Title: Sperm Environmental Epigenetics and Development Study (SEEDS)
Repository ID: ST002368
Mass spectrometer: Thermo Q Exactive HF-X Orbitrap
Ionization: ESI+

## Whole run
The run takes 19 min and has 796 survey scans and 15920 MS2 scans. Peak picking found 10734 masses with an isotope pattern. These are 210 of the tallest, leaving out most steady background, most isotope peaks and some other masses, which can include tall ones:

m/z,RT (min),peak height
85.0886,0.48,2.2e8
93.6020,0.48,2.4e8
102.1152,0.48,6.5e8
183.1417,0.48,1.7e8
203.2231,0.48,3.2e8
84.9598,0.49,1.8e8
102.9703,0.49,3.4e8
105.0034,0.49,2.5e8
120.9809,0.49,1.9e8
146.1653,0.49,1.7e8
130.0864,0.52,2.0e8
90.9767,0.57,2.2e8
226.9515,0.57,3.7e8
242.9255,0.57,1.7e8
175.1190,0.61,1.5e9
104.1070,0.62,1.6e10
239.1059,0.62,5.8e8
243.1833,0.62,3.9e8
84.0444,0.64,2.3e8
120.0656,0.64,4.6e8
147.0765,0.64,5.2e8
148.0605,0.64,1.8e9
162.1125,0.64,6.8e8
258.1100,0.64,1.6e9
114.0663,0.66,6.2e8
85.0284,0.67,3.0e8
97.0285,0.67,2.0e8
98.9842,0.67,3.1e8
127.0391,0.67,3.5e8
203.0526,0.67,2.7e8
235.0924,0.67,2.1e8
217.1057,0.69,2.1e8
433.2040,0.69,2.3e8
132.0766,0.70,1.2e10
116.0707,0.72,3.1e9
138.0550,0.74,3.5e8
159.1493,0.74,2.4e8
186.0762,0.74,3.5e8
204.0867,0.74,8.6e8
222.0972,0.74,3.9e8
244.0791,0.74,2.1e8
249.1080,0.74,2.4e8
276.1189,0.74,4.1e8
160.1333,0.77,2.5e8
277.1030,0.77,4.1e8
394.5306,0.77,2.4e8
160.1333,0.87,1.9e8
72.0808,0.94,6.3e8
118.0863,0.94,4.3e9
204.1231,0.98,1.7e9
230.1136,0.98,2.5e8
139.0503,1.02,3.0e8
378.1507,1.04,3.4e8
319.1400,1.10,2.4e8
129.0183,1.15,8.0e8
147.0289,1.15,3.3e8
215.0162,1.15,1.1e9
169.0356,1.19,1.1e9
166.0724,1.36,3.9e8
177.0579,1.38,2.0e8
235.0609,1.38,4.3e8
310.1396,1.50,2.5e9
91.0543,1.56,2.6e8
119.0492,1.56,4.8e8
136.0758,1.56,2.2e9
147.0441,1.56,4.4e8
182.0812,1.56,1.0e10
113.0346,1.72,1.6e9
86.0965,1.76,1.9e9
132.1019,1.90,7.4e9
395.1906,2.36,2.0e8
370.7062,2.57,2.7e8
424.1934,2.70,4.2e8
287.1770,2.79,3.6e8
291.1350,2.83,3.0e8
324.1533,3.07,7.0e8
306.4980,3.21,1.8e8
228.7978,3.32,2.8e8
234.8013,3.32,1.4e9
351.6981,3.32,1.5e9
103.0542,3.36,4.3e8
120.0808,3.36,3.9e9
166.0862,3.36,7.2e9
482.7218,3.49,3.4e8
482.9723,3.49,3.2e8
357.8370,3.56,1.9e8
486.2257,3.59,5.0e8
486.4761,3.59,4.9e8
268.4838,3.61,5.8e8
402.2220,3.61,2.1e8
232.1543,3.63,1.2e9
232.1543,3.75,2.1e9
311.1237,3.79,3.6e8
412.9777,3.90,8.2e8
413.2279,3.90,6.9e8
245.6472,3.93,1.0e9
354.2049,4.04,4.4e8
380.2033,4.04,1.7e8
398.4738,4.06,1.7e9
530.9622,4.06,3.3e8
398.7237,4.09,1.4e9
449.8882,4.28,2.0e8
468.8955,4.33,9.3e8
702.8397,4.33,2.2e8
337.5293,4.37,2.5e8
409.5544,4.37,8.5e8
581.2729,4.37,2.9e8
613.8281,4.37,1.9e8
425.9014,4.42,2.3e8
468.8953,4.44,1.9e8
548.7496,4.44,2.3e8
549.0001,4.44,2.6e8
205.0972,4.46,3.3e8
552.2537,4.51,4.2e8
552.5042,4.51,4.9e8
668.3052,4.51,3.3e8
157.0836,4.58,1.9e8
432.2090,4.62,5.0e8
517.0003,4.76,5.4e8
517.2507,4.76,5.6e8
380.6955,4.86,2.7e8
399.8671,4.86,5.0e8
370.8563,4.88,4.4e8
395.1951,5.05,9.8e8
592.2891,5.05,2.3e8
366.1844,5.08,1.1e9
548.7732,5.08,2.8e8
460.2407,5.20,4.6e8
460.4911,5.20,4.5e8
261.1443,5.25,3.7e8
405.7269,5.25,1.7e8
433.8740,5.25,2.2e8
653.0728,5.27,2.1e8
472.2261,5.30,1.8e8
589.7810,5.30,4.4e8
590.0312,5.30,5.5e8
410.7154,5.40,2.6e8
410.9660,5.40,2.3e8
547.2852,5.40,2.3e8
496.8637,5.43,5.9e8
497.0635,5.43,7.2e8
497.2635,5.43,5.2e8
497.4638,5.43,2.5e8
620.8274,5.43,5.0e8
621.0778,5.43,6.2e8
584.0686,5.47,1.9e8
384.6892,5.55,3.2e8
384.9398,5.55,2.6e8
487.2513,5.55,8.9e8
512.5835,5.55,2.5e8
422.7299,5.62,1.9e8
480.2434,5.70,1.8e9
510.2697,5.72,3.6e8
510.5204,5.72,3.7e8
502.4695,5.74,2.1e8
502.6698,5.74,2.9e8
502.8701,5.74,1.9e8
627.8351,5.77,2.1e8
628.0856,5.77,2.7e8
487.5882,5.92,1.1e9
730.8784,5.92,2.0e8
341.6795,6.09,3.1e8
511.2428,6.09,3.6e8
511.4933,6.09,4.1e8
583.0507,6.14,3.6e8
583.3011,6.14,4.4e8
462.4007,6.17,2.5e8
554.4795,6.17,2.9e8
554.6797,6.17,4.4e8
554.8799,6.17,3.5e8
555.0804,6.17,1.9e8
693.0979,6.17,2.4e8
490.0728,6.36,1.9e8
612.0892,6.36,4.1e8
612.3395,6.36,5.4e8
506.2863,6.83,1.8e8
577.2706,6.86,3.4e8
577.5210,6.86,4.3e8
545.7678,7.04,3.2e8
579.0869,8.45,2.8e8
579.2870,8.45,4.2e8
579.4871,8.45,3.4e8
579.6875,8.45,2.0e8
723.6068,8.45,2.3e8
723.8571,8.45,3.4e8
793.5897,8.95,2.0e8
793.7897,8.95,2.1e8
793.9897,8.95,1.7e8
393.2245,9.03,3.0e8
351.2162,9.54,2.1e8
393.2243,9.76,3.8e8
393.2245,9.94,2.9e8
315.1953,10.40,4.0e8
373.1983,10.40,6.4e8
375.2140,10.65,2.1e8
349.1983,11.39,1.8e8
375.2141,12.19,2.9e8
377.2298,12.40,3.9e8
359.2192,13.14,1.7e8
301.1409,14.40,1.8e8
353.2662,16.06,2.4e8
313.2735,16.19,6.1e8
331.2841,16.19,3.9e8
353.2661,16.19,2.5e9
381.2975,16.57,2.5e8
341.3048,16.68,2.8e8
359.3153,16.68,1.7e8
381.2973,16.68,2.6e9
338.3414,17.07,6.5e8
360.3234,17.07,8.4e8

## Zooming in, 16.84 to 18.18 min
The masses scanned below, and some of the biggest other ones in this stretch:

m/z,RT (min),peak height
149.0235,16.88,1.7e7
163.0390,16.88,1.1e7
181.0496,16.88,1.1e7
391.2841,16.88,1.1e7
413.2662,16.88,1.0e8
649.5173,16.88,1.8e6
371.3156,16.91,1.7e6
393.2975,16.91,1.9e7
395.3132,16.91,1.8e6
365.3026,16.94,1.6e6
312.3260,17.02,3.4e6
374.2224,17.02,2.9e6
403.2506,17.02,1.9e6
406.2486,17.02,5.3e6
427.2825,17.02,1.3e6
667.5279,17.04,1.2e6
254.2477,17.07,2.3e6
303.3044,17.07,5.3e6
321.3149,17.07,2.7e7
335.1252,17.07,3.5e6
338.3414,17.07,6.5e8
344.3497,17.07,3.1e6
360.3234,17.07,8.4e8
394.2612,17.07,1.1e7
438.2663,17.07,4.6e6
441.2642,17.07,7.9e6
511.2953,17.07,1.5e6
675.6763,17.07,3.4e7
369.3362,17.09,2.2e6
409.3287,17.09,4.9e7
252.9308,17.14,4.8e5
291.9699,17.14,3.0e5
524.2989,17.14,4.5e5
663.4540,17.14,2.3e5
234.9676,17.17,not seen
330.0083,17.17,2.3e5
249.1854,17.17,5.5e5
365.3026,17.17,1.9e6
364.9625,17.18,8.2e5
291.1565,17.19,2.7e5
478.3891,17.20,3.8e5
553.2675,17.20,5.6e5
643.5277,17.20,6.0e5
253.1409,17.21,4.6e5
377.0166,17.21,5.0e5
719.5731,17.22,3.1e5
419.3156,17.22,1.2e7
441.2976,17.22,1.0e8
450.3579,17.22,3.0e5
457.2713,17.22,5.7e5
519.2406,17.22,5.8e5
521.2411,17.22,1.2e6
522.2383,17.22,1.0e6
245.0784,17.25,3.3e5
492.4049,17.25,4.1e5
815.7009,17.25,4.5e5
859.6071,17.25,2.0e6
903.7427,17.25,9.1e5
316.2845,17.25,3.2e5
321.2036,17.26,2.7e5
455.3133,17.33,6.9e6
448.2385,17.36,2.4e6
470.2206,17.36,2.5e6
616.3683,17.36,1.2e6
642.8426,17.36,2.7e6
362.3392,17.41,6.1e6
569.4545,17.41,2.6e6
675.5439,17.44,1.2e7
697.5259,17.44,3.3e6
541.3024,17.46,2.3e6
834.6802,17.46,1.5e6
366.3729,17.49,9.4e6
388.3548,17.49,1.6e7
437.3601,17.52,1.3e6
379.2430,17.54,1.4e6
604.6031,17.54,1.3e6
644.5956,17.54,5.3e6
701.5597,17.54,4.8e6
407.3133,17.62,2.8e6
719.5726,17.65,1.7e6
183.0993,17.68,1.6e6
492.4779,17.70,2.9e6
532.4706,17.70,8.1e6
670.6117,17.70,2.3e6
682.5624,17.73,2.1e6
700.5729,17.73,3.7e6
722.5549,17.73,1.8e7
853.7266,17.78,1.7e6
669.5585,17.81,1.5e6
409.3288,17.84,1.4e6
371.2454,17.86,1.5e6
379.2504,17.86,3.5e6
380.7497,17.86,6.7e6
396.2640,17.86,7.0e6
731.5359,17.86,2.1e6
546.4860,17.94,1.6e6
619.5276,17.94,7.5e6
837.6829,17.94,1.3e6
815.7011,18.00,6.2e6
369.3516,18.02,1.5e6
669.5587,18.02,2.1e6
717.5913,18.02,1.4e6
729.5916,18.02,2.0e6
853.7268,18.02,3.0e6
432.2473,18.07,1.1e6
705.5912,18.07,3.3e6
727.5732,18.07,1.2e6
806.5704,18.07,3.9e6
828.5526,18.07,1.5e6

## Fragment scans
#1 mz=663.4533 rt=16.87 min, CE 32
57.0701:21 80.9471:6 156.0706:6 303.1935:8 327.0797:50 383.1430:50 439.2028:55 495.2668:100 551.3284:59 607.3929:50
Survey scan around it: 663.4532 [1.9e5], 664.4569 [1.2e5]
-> Likely Tris(2,4-di-tert-butylphenyl)phosphate, CC(C)(C)c1ccc(OP(=O)(Oc2ccc(C(C)(C)C)cc2C(C)(C)C)Oc2ccc(C(C)(C)C)cc2C(C)(C)C)c(C(C)(C)C)c1 or a close isomer (C42H63O4P, [M+H]+). Class: Organic phosphoric acids and derivatives.
Candidates for C42H63O4P [M+H]+, with the chance of each: Tris(2,4-di-tert-butylphenyl)phosphate, CC(C)(C)c1ccc(OP(=O)(Oc2ccc(C(C)(C)C)cc2C(C)(C)C)Oc2ccc(C(C)(C)C)cc2C(C)(C)C)c(C(C)(C)C)c1, p=31% | tris(3,5-ditert-butylphenyl) phosphate, CC(C)(C)c1cc(OP(=O)(Oc2cc(C(C)(C)C)cc(C(C)(C)C)c2)Oc2cc(C(C)(C)C)cc(C(C)(C)C)c2)cc(C(C)(C)C)c1, p=5% | tris[2-(2,4,4-trimethylpentan-2-yl)phenyl] phosphate, CC(C)(C)CC(C)(C)c1ccccc1OP(=O)(Oc1ccccc1C(C)(C)CC(C)(C)C)Oc1ccccc1C(C)(C)CC(C)(C)C, p=5% | something else, p=59%
Annotated peaks: 57.0701 C4H9+ | 439.2028 C26H32O4P+ | 495.2668 C30H40O4P+ | 551.3284 C34H48O4P+ | 607.3929 C38H56O4P+

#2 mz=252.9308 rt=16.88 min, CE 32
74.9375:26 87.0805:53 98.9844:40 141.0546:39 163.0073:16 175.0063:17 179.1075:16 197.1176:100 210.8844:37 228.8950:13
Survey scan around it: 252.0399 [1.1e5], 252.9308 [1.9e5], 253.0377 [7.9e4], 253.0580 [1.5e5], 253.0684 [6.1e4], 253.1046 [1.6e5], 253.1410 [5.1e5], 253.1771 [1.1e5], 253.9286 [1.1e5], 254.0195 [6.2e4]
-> Precursor loses C3H6 to 210.8844. The spectrum may be mixed.

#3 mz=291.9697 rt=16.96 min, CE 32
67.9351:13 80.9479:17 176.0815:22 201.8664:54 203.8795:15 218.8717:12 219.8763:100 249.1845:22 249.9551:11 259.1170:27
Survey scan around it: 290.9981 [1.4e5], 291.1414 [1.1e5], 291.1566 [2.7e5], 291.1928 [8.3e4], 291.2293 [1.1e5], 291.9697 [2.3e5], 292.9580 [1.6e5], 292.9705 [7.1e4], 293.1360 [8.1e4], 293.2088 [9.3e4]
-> Reads as inorganic or metal-containing ion.

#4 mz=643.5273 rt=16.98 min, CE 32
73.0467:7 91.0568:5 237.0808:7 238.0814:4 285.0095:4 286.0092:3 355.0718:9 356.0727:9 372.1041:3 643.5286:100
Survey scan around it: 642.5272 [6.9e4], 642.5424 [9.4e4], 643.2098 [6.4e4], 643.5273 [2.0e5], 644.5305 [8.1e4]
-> Reads as siloxane background ion.

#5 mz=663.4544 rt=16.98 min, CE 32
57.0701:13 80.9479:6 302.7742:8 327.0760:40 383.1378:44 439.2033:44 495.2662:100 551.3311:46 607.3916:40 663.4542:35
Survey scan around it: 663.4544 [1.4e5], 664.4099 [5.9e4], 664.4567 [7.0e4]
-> Likely Tris(2,4-di-tert-butylphenyl)phosphate, CC(C)(C)c1ccc(OP(=O)(Oc2ccc(C(C)(C)C)cc2C(C)(C)C)Oc2ccc(C(C)(C)C)cc2C(C)(C)C)c(C(C)(C)C)c1 or a close isomer (C42H63O4P, [M+H]+). Class: Organic phosphoric acids and derivatives.
Candidates for C42H63O4P [M+H]+, with the chance of each: Tris(2,4-di-tert-butylphenyl)phosphate, CC(C)(C)c1ccc(OP(=O)(Oc2ccc(C(C)(C)C)cc2C(C)(C)C)Oc2ccc(C(C)(C)C)cc2C(C)(C)C)c(C(C)(C)C)c1, p=31% | tris(3,5-ditert-butylphenyl) phosphate, CC(C)(C)c1cc(OP(=O)(Oc2cc(C(C)(C)C)cc(C(C)(C)C)c2)Oc2cc(C(C)(C)C)cc(C(C)(C)C)c2)cc(C(C)(C)C)c1, p=5% | tris[2-(2,4,4-trimethylpentan-2-yl)phenyl] phosphate, CC(C)(C)CC(C)(C)c1ccccc1OP(=O)(Oc1ccccc1C(C)(C)CC(C)(C)C)Oc1ccccc1C(C)(C)CC(C)(C)C, p=5% | something else, p=59%
Annotated peaks: 57.0701 C4H9+ | 439.2033 C26H32O4P+ | 495.2662 C30H40O4P+ | 551.3311 C34H48O4P+ | 607.3916 C38H56O4P+ | 663.4542 C42H64O4P+ precursor

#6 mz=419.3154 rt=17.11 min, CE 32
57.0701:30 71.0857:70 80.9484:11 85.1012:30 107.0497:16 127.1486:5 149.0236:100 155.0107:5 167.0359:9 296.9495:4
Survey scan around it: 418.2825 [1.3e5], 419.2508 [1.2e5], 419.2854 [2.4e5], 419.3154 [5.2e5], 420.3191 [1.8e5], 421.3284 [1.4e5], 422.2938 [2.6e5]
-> Ion C26H43O4+; neutral C26H42O4, RDBE 6; structure open.
Annotated peaks: 57.0701 C4H9+ | 71.0857 C5H11+ | 85.1012 C6H13+ | 107.0497 C7H7O+ | 127.1486 C9H19+ | 149.0236 C8H5O3+

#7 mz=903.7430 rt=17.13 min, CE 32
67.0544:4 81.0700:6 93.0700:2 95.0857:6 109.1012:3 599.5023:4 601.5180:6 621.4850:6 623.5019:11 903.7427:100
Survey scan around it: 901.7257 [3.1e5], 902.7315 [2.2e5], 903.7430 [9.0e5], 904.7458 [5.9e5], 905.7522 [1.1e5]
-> Likely formula C57H100O6 ([M+Na]+, ion C57H100NaO6+). Class: Glycerolipids.
Annotated peaks: 67.0544 C5H7+ | 81.0700 C6H9+ | 93.0700 C7H9+ | 95.0857 C7H11+ | 109.1012 C8H13+ | 621.4850 C39H66NaO4+ | 903.7427 C57H100NaO6+ precursor

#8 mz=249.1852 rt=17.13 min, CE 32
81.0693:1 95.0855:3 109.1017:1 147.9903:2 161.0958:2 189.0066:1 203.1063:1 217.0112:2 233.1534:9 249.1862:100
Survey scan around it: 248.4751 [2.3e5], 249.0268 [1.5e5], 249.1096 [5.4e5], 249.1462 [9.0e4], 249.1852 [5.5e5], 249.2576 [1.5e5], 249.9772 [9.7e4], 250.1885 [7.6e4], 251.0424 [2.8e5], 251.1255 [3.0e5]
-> The ion is C16H25O2+.
Annotated peaks: 81.0693 C6H9+ | 95.0855 C7H11+ | 109.1017 C8H13+ | 161.0958 C11H13O+ | 233.1534 C15H21O2+ | 249.1862 C16H25O2+ precursor

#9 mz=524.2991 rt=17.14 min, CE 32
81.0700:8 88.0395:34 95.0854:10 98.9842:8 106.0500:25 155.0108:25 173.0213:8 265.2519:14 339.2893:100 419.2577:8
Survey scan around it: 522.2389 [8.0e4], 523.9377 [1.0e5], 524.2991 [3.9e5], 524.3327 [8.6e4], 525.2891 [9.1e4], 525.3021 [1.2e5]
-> Tentative: LPS 18:1 (C24H46NO9P, [M+H]+). Class: lysophosphatidylserine.
Annotated peaks: 81.0700 C6H9+ | 88.0395 C3H6NO2+ | 98.9842 H4O4P+ | 106.0500 C3H8NO3+ | 155.0108 C3H8O5P+ | 173.0213 C3H10O6P+ | 265.2519 C18H33O+ | 339.2893 C21H39O3+

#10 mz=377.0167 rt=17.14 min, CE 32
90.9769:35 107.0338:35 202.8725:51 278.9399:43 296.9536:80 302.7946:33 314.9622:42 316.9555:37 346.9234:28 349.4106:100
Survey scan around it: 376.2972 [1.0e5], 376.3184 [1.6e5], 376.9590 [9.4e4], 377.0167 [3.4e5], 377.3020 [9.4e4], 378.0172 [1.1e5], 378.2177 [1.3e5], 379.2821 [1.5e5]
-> Reads as inorganic or metal-containing ion. The spectrum may be mixed.

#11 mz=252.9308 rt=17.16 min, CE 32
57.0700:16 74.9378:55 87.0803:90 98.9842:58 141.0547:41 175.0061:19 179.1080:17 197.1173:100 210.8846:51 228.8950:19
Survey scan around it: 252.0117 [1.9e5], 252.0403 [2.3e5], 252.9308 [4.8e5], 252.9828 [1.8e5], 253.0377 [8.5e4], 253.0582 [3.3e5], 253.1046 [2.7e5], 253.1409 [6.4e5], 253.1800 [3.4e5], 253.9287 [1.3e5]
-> Precursor loses C3H6 to 210.8846. The spectrum may be mixed.

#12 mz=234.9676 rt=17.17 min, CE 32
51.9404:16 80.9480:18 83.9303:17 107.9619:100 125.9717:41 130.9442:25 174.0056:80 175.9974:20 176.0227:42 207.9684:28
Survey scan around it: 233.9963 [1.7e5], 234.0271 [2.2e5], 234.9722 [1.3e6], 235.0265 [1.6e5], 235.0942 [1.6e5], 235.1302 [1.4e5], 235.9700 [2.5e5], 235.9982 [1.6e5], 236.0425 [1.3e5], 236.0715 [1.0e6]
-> Reads as inorganic or metal-containing ion.

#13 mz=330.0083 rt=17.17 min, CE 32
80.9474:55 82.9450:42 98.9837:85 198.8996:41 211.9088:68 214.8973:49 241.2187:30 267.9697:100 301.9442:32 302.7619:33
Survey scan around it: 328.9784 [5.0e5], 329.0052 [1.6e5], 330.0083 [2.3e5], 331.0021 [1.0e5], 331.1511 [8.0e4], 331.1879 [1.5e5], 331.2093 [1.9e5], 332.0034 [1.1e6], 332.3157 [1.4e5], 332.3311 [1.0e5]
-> Reads as inorganic or metal-containing ion.

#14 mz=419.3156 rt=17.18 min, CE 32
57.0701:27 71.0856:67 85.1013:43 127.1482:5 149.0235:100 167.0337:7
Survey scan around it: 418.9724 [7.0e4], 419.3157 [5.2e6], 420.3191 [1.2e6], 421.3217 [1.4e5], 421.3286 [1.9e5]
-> Level 4: C26H42O4 | [M+H]+.
Annotated peaks: 57.0701 C4H9+ | 71.0856 C5H11+ | 85.1013 C6H13+ | 127.1482 C9H19+ | 149.0235 C8H5O3+ | 167.0337 C8H7O4+

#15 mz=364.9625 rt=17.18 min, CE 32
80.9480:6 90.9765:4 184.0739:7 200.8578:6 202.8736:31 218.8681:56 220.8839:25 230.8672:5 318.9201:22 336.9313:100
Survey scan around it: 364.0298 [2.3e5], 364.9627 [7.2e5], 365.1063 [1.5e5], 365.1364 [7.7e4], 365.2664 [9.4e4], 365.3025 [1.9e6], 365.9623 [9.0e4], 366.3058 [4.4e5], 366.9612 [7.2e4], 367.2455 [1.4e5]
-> Reads as inorganic or metal-containing ion. The spectrum may be mixed.

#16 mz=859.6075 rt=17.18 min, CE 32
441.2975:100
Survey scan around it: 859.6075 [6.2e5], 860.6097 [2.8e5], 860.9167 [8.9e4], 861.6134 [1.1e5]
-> Comes out with scan 14, and the two masses fit one molecule, C26H42O4, as [M+H]+ there and [2M+Na]+ here. So this ion is probably C52H84NaO8+.
Annotated peaks: 441.2975 C26H42NaO4+

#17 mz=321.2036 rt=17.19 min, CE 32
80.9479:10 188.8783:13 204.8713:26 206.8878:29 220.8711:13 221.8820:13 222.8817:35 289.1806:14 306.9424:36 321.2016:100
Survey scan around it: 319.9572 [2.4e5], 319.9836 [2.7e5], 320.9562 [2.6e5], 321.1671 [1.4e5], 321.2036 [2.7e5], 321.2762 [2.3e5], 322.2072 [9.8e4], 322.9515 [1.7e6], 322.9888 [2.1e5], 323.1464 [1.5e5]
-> Unknown. The spectrum may be mixed.

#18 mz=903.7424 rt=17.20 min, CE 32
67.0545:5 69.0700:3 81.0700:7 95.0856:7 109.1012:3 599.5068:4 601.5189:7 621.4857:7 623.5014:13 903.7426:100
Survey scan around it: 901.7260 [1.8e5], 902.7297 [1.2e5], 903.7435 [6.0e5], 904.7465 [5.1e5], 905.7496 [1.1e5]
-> Likely formula C57H100O6 ([M+Na]+, ion C57H100NaO6+). Class: Glycerolipids.
Annotated peaks: 67.0545 C5H7+ | 69.0700 C5H9+ | 81.0700 C6H9+ | 95.0856 C7H11+ | 109.1012 C8H13+ | 621.4857 C39H66NaO4+ | 623.5014 C39H68NaO4+ | 903.7426 C57H100NaO6+ precursor

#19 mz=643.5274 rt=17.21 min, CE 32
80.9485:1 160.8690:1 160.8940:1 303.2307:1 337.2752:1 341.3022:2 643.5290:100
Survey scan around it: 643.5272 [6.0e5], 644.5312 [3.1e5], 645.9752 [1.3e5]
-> The ion is C39H72NaO5+.

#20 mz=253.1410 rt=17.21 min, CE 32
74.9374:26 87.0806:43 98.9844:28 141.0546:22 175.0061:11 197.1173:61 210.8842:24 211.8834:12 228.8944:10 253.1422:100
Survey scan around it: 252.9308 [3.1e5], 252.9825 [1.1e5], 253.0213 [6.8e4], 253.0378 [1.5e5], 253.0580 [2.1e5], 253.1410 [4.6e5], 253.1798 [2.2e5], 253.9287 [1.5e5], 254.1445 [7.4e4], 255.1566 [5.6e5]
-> Best ion formula, uncertain: C12H22NaO4+. This spectrum alone may not be enough to confirm it. The spectrum may be mixed.
Annotated peaks: 87.0806 C5H11O+ | 141.0546 C7H9O3+ | 197.1173 C11H17O3+ | 253.1422 C12H22NaO4+ precursor

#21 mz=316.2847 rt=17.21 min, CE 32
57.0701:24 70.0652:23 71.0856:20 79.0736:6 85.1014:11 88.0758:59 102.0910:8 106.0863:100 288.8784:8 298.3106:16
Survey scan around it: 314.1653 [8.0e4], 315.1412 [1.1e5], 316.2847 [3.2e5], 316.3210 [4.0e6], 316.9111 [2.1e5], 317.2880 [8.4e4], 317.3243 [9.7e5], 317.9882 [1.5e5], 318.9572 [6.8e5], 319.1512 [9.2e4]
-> The ion is C18H38NO3+.
Candidates for C18H37NO3 [M+H]+, with the chance of each: N,N-bis(2-hydroxyethyl)tetradecanamide, CCCCCCCCCCCCCC(=O)N(CCO)CCO, p=25% | something else, p=75%
Annotated peaks: 57.0701 C4H9+ | 70.0652 C4H8N+ | 71.0856 C5H11+ | 85.1014 C6H13+ | 88.0758 C4H10NO+ | 102.0910 C5H12NO+ | 106.0863 C4H12NO2+

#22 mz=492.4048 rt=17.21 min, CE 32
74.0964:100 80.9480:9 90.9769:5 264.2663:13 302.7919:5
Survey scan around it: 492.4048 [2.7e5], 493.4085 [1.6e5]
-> Low-mass fragments fit 74.0964 C4H12N+. Tentative formulas, best first: C30H54NO4+, score 0.45.

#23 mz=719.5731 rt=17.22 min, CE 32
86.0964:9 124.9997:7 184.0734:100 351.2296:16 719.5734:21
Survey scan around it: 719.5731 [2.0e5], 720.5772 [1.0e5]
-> Likely formula C39H79N2O7P ([M+H]+, ion C39H80N2O7P+).
Annotated peaks: 86.0964 C5H12N+ | 124.9997 C2H6O4P+ | 184.0734 C5H15NO4P+ | 351.2296 C17H36O5P+ | 719.5734 C39H80N2O7P+ precursor

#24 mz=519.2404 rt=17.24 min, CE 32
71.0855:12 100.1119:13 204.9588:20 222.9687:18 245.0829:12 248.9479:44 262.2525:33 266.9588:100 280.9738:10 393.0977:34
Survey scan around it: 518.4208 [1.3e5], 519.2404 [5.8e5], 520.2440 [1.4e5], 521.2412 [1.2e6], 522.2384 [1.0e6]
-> Low-mass fragments fit 100.1119 C6H14N+, 71.0855 C5H11+.

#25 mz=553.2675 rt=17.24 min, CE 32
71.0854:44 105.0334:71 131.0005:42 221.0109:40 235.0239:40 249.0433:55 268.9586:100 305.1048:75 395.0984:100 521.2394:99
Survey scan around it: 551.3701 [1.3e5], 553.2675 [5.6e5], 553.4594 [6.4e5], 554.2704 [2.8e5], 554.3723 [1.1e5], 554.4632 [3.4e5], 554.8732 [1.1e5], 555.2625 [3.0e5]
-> Low-mass fragments fit 71.0854 C5H11+. The spectrum may be mixed.

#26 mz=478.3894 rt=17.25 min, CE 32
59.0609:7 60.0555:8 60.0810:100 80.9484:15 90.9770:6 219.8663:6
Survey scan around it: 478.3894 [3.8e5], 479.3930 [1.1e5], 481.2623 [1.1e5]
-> Best ion formula, uncertain: C29H52NO4+. A better scan would help confirm this.
Annotated peaks: 60.0810 C3H10N+

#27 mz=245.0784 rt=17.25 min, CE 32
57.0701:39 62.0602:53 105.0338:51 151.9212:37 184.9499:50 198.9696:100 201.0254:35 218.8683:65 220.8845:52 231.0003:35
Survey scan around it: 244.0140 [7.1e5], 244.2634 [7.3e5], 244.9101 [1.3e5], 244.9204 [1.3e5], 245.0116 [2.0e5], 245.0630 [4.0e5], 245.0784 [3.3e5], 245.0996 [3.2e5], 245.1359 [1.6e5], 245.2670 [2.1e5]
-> Low-mass fragments fit 62.0602 C2H8NO+, 57.0701 C4H9+. The spectrum may be mixed.

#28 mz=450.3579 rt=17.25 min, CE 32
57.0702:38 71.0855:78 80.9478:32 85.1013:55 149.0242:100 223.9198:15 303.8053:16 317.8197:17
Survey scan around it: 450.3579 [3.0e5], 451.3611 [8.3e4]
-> Likely formula C27H44O4 ([M+NH4]+, ion C27H48NO4+). Class: Benzene and substituted derivatives.
Candidates for C27H44O4 [M+NH4]+, with the chance of each: CC(C)CCCCCCCOC(=O)c1ccccc1C(=O)OCCCCCCC(C)C, p=11% | something else, p=89%
Annotated peaks: 57.0702 C4H9+ | 71.0855 C5H11+ | 85.1013 C6H13+ | 149.0242 C8H5O3+

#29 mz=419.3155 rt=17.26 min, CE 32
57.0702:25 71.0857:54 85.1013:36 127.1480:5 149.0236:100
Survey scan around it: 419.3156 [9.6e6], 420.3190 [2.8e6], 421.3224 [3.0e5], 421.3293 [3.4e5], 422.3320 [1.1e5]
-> Level 4: C26H42O4 | [M+H]+.
Annotated peaks: 57.0702 C4H9+ | 71.0857 C5H11+ | 85.1013 C6H13+ | 127.1480 C9H19+ | 149.0236 C8H5O3+

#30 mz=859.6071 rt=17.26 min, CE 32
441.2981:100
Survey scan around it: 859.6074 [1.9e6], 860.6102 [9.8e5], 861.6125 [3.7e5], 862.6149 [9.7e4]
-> Comes out with scan 14, and together they fit one molecule, C26H42O4, as [M+H]+ there and [2M+Na]+ here. So this ion is probably C52H84NaO8+.
Annotated peaks: 441.2981 C26H42NaO4+

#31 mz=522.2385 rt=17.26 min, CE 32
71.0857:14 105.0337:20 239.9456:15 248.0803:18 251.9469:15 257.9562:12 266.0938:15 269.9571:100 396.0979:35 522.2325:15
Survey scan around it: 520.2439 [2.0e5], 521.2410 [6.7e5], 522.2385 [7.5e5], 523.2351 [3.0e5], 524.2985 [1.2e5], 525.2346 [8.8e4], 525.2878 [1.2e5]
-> Low-mass fragments fit 71.0857 C5H11+.

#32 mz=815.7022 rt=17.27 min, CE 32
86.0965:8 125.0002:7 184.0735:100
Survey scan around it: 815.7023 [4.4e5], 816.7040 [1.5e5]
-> Lipid: SM 42:1;O2 (C47H95N2O6P, [M+H]+).
Annotated peaks: 86.0965 C5H12N+ | 125.0002 C2H6O4P+ | 184.0735 C5H15NO4P+

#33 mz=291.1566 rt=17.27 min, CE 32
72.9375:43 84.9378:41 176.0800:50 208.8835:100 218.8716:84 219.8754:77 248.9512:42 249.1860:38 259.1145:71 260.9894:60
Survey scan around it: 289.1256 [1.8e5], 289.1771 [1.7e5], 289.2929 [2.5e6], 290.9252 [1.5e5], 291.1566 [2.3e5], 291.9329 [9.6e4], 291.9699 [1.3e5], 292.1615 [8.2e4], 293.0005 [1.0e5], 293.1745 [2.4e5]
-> Reads as inorganic or metal-containing ion.

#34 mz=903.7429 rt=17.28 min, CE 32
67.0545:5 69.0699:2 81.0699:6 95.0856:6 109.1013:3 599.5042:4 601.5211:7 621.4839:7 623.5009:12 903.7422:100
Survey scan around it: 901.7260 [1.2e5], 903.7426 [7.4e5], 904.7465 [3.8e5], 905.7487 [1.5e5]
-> Likely formula C57H100O6 ([M+Na]+, ion C57H100NaO6+). Class: Glycerolipids.
Annotated peaks: 67.0545 C5H7+ | 69.0699 C5H9+ | 81.0699 C6H9+ | 95.0856 C7H11+ | 109.1013 C8H13+ | 599.5042 C39H67O4+ | 601.5211 C39H69O4+ | 621.4839 C39H66NaO4+ | 623.5009 C39H68NaO4+ | 903.7422 C57H100NaO6+ precursor

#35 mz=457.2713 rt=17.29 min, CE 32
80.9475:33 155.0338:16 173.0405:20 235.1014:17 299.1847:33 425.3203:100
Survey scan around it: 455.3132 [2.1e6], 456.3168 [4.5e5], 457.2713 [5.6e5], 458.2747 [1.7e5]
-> Elutes with scan 14, and the two masses fit one molecule, C26H42O4, as [M+H]+ there and [M+K]+ here. That would make the ion C26H42KO4+.

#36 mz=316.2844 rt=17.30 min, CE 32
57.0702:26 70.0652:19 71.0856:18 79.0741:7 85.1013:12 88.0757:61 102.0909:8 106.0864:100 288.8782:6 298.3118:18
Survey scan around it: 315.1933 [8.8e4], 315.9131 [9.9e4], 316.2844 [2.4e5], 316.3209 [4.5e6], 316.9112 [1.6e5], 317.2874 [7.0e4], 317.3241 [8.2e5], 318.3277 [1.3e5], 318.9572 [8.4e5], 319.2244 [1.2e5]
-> The ion is C18H38NO3+.
Candidates for C18H37NO3 [M+H]+, with the chance of each: N,N-bis(2-hydroxyethyl)tetradecanamide, CCCCCCCCCCCCCC(=O)N(CCO)CCO, p=25% | something else, p=75%
Annotated peaks: 57.0702 C4H9+ | 70.0652 C4H8N+ | 71.0856 C5H11+ | 85.1013 C6H13+ | 88.0757 C4H10NO+ | 102.0909 C5H12NO+ | 106.0864 C4H12NO2+

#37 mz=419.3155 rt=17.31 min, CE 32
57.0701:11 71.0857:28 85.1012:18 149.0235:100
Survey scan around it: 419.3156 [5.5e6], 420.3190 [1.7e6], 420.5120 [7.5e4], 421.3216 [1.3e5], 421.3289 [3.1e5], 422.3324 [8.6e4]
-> Level 4: C26H42O4 | [M+H]+.
Annotated peaks: 57.0701 C4H9+ | 71.0857 C5H11+ | 85.1012 C6H13+ | 149.0235 C8H5O3+

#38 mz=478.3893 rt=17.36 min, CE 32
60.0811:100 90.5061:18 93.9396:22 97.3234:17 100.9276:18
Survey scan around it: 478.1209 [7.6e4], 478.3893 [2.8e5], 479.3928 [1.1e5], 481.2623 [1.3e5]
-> Best ion formula, uncertain: C29H52NO4+. A better scan would help confirm this.
Annotated peaks: 60.0811 C3H10N+

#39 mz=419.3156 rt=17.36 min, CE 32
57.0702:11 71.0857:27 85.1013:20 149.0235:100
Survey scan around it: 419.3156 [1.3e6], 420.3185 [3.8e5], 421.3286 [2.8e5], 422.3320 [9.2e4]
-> Ion C26H43O4+; neutral C26H42O4, RDBE 6; structure open.
Annotated peaks: 57.0702 C4H9+ | 71.0857 C5H11+ | 85.1013 C6H13+ | 149.0235 C8H5O3+

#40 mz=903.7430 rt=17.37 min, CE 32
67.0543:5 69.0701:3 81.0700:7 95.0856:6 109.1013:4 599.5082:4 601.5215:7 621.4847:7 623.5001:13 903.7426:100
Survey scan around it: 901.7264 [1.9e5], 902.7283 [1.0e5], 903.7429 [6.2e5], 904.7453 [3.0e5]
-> Likely formula C57H100O6 ([M+Na]+, ion C57H100NaO6+). Class: Glycerolipids.
Annotated peaks: 67.0543 C5H7+ | 69.0701 C5H9+ | 81.0700 C6H9+ | 95.0856 C7H11+ | 109.1013 C8H13+ | 601.5215 C39H69O4+ | 621.4847 C39H66NaO4+ | 623.5001 C39H68NaO4+ | 903.7426 C57H100NaO6+ precursor

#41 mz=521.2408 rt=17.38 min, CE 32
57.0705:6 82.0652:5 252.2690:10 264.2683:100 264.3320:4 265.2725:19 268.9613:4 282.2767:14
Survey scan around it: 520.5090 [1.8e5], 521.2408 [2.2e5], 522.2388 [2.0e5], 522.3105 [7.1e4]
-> Low-mass fragments fit 82.0652 C5H8N+, 57.0705 C4H9+.

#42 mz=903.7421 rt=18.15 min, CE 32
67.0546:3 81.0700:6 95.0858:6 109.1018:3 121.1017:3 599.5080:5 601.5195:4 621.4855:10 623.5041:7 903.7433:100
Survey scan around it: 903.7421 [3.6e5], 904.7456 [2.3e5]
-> Likely formula C57H100O6 ([M+Na]+, ion C57H100NaO6+). Class: Glycerolipids.
Annotated peaks: 67.0546 C5H7+ | 81.0700 C6H9+ | 95.0858 C7H11+ | 109.1018 C8H13+ | 121.1017 C9H13+ | 621.4855 C39H66NaO4+ | 623.5041 C41H67O4+ | 903.7433 C57H100NaO6+ precursor

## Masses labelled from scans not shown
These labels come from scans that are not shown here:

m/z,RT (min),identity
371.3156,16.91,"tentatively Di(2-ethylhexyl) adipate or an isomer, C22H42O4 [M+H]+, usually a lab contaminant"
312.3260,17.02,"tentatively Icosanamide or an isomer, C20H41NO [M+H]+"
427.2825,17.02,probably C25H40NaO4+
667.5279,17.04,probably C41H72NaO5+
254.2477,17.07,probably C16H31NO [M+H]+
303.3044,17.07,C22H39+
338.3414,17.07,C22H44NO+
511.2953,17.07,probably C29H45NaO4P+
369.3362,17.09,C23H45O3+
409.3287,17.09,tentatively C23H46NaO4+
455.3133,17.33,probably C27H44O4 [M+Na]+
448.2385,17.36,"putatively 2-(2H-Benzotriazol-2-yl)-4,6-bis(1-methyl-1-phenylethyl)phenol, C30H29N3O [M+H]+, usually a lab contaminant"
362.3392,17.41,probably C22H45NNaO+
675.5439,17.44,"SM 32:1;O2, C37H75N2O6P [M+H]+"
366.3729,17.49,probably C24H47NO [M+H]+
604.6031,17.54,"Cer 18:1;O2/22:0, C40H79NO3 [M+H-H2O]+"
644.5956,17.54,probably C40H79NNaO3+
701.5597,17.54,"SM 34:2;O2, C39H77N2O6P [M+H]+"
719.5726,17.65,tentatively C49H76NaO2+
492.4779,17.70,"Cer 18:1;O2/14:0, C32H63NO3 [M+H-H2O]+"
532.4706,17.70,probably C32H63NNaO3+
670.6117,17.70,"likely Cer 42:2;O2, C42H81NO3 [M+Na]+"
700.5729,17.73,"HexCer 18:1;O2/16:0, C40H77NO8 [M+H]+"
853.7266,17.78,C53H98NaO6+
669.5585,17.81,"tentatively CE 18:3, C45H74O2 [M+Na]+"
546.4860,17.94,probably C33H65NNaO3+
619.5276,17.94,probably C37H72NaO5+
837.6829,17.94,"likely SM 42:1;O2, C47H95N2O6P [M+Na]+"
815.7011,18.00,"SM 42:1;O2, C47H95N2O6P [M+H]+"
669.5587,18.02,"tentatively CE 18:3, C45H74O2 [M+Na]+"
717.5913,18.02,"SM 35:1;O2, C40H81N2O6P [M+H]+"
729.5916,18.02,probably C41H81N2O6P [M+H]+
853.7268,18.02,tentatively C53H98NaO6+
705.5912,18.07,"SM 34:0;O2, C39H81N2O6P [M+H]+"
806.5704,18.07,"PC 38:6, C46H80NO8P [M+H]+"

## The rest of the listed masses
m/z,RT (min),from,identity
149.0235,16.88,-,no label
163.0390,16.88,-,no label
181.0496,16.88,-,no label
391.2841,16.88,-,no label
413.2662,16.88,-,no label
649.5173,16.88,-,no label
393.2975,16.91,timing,"probably [M+Na]+ of the molecule that gives 371.3156 (tentatively Di(2-ethylhexyl) adipate or an isomer), usually a lab contaminant"
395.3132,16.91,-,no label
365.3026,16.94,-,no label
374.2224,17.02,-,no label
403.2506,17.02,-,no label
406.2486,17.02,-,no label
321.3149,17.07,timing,probably [M+H-NH3]+ of the molecule that gives 338.3414 (C22H43NO)
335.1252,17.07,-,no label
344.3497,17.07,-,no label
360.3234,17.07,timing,probably [M+Na]+ of the molecule that gives 338.3414 (C22H43NO)
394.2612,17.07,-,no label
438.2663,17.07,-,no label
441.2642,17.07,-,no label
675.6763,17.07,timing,probably [2M+H]+ of the molecule that gives 338.3414 (C22H43NO)
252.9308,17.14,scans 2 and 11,no label
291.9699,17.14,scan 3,probably an inorganic or metal-containing ion
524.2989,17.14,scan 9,"tentatively LPS 18:1 or an isomer, C24H46NO9P [M+H]+"
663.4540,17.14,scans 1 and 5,"likely Tris(2,4-di-tert-butylphenyl)phosphate or an isomer, C42H63O4P [M+H]+, usually a lab contaminant"
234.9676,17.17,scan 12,"probably an inorganic or metal-containing ion (not in the survey scan, so doubtful)"
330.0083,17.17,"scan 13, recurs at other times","probably an inorganic or metal-containing ion (perhaps background, or a peak's tail)"
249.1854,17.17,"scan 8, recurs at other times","C16H25O2+ (perhaps background, or a peak's tail)"
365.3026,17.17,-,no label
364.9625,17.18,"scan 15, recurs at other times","probably an inorganic or metal-containing ion (perhaps background, or a peak's tail)"
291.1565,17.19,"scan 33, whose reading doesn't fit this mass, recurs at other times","no label (perhaps background, or a peak's tail)"
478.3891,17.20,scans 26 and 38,tentatively C29H52NO4+
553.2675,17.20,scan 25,no label
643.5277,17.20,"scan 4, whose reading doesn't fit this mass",no label
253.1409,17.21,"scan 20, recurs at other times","tentatively C12H22NaO4+ (the spectrum may be mixed) (perhaps background, or a peak's tail)"
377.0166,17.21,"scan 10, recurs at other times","probably an inorganic or metal-containing ion (perhaps background, or a peak's tail)"
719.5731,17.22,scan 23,probably C39H79N2O7P [M+H]+
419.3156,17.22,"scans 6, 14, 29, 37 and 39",probably C26H42O4 [M+H]+
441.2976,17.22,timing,probably [M+Na]+ of the molecule that gives 419.3156 (C26H42O4)
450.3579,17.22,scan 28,probably C27H44O4 [M+NH4]+
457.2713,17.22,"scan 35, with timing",probably [M+K]+ of the molecule that gives 419.3156 (C26H42O4)
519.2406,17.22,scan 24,no label
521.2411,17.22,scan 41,no label
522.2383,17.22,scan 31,no label
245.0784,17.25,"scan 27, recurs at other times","no label (perhaps background, or a peak's tail)"
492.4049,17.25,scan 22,no label
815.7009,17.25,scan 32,"SM 42:1;O2, C47H95N2O6P [M+H]+"
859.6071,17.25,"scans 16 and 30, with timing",probably [2M+Na]+ of the molecule that gives 419.3156 (C26H42O4)
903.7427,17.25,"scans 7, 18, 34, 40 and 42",probably C57H100O6 [M+Na]+
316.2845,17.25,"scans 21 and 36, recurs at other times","C18H38NO3+ (perhaps background, or a peak's tail)"
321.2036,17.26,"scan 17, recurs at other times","no label (perhaps background, or a peak's tail)"
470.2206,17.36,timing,"probably [M+Na]+ of the molecule that gives 448.2385 (C30H29N3O), usually a lab contaminant"
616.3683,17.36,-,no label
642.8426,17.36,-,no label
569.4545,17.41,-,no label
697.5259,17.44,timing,probably [M+Na]+ of the molecule that gives 675.5439 (SM 32:1;O2)
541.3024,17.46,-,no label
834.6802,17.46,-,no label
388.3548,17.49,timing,probably [M+Na]+ of the molecule that gives 366.3729 (C24H47NO)
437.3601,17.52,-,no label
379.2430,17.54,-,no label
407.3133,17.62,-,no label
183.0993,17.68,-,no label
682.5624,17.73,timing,probably [M+H-H2O]+ of the molecule that gives 700.5729 (HexCer 18:1;O2/16:0)
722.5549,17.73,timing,probably [M+Na]+ of the molecule that gives 700.5729 (HexCer 18:1;O2/16:0)
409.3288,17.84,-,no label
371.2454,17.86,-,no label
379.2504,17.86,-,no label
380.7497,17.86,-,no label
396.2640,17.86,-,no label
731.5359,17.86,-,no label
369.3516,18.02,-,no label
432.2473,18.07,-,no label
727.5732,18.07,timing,probably [M+Na]+ of the molecule that gives 705.5912 (SM 34:0;O2)
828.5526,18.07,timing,probably [M+Na]+ of the molecule that gives 806.5704 (PC 38:6)

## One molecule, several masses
- At 16.91 min, 2 masses probably come from one molecule, tentatively Di(2-ethylhexyl) adipate or an isomer (C22H42O4), usually a lab contaminant: 371.3156 [M+H]+ and 393.2975 [M+Na]+.
- At 17.07 min, 4 masses probably come from one molecule, C22H43NO: 338.3414 [M+H]+, 360.3234 [M+Na]+, 675.6763 [2M+H]+ and 321.3149 [M+H-NH3]+.
- At 17.22 min, 4 masses probably come from one molecule, C26H42O4: 419.3156 [M+H]+, 441.2976 [M+Na]+, 457.2713 [M+K]+ and 859.6071 [2M+Na]+.
- At 17.36 min, 2 masses probably come from one molecule, putatively 2-(2H-Benzotriazol-2-yl)-4,6-bis(1-methyl-1-phenylethyl)phenol (C30H29N3O), usually a lab contaminant: 448.2385 [M+H]+ and 470.2206 [M+Na]+.
- At 17.44 min, 2 masses probably come from one molecule, SM 32:1;O2 (C37H75N2O6P): 675.5439 [M+H]+ and 697.5259 [M+Na]+.
- At 17.49 min, 2 masses probably come from one molecule, C24H47NO: 366.3729 [M+H]+ and 388.3548 [M+Na]+.
- At 17.73 min, 3 masses probably come from one molecule, HexCer 18:1;O2/16:0 (C40H77NO8): 700.5729 [M+H]+, 722.5549 [M+Na]+ and 682.5624 [M+H-H2O]+.
- At 18.07 min, 2 masses probably come from one molecule, PC 38:6 (C46H80NO8P): 806.5704 [M+H]+ and 828.5526 [M+Na]+.
- At 18.07 min, 2 masses probably come from one molecule, SM 34:0;O2 (C39H81N2O6P): 705.5912 [M+H]+ and 727.5732 [M+Na]+.